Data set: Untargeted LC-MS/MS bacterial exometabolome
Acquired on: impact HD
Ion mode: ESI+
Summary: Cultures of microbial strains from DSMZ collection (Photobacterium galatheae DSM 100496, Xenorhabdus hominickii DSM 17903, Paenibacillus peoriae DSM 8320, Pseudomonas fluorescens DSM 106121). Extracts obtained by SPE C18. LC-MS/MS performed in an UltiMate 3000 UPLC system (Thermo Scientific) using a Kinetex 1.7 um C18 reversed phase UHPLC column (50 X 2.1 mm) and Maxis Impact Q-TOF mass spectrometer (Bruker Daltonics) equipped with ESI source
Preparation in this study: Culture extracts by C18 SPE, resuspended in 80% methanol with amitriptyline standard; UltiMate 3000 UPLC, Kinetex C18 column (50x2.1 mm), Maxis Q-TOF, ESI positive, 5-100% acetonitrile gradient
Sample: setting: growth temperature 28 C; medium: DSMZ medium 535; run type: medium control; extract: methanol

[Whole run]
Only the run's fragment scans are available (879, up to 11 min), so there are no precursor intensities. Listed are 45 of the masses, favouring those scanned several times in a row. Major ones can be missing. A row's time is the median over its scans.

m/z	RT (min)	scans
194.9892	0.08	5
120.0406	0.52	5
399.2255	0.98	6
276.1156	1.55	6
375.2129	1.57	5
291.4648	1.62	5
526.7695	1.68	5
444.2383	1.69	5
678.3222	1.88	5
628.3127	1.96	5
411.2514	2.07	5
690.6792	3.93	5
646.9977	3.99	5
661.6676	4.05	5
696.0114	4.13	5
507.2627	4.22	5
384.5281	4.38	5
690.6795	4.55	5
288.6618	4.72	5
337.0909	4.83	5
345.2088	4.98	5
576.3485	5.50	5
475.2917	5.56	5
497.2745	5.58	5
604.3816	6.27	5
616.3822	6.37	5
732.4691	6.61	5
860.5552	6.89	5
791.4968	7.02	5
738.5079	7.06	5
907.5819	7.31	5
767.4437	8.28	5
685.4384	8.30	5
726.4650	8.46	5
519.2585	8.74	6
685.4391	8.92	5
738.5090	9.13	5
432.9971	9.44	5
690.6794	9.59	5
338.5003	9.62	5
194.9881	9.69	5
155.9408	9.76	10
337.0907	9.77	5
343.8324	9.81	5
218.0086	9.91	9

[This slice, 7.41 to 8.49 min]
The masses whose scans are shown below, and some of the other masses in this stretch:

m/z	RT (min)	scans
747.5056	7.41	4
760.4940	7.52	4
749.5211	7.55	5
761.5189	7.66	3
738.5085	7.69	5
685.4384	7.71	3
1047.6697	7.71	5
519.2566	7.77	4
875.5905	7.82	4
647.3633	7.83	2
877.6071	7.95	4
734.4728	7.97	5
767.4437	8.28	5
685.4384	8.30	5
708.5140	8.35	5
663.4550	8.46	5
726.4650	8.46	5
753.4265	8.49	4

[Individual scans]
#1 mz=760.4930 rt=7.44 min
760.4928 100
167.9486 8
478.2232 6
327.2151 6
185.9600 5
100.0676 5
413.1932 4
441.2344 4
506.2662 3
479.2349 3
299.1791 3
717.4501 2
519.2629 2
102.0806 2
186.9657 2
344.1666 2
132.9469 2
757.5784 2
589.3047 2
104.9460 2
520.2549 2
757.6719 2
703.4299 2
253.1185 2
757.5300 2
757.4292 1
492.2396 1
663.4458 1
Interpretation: Best ion formula, uncertain: C41H72NNaO8P+. This scan alone may not settle the call.

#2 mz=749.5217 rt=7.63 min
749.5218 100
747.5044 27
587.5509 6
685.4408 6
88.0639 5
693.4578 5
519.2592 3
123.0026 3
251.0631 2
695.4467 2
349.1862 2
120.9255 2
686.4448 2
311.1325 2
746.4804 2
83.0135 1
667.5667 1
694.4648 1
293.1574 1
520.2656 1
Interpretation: Neutral losses: C4H8 to 693.4578. Low-mass fragments fit 83.0135 C4H3O2+.

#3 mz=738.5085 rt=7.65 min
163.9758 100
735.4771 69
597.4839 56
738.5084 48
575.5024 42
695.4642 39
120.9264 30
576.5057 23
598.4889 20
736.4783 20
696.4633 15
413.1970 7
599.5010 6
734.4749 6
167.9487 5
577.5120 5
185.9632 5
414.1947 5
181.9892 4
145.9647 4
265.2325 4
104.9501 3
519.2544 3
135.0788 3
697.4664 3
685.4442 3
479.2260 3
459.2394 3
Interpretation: A weak lead: PE 36:5, C41H72NO8P, [M+H]+. Estimated probability 0.57.
Annotated peaks:
163.9758 C3H3NO5P+
575.5024 C37H67O4+ (C4H6NO4P lost)
599.5010 C39H67O4+ (C2H6NO4P lost)
695.4642 C39H68O8P+ (C2H5N lost)
696.4633 C38H67NO8P+ (C3H6 lost)
738.5084 C41H73NO8P+ (precursor)

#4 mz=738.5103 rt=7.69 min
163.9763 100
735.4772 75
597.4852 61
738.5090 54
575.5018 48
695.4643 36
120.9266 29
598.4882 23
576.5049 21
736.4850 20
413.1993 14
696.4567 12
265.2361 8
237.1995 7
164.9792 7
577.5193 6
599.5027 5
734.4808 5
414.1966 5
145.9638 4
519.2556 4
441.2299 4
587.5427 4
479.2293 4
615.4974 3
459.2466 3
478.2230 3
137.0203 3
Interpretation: Best ion formula, uncertain: C41H73NO8P+.

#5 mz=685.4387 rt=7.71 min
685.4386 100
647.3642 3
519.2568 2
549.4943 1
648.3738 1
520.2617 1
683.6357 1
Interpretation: Best ion formula, uncertain: C42H63NaO4P+. Another ion of the same compound would help confirm this.

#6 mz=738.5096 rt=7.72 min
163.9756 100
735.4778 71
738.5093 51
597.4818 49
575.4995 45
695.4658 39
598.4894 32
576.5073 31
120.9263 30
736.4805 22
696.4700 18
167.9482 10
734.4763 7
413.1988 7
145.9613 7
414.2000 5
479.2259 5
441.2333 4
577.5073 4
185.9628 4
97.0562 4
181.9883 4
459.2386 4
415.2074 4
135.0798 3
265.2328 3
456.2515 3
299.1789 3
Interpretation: Best ion formula, uncertain: C41H73NO8P+. Estimated probability 0.57.
Annotated peaks:
163.9756 C3H3NO5P+
695.4658 C39H68O8P+ (C2H5N lost)
738.5093 C41H73NO8P+ (precursor)

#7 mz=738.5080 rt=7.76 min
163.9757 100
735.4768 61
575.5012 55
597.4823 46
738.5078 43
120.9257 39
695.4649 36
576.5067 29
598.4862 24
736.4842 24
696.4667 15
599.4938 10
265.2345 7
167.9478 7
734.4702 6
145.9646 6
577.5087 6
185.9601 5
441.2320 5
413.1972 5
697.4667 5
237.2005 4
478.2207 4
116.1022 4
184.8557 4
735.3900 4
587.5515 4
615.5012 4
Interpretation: A weak lead: PE 36:5, C41H72NO8P, [M+H]+. Estimated probability 0.57.
Annotated peaks:
145.9646 C3HNO4P+
163.9757 C3H3NO5P+
575.5012 C37H67O4+ (C4H6NO4P lost)
598.4862 C38H64NO4+ (C3H9O4P lost)
695.4649 C39H68O8P+ (C2H5N lost)
738.5078 C41H73NO8P+ (precursor)

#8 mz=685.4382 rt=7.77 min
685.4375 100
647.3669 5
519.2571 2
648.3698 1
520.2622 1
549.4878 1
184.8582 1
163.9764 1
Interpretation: Best ion formula, uncertain: C42H63NaO4P+. Another ion of the same compound would help confirm this.

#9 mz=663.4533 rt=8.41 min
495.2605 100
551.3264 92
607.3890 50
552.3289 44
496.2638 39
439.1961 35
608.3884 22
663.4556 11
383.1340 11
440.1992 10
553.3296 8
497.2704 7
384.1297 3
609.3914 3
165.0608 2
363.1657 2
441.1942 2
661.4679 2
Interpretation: Best ion formula, uncertain: C42H64O4P+. Another ion of the same compound would help confirm this. Much of the strong signal is not assigned to this ion.

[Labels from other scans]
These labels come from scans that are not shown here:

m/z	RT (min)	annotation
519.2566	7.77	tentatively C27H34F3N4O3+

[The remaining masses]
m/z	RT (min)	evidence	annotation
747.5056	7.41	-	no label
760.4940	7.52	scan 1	tentatively C41H72NNaO8P+
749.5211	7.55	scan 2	no label
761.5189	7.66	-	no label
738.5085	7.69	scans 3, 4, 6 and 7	tentatively PE 36:5, C41H72NO8P [M+H]+
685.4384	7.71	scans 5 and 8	tentatively C42H63NaO4P+
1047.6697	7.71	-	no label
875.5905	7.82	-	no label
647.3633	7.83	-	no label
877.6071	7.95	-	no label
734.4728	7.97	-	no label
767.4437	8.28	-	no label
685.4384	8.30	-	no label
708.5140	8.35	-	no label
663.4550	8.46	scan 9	tentatively C42H64O4P+ (the spectrum may be mixed)
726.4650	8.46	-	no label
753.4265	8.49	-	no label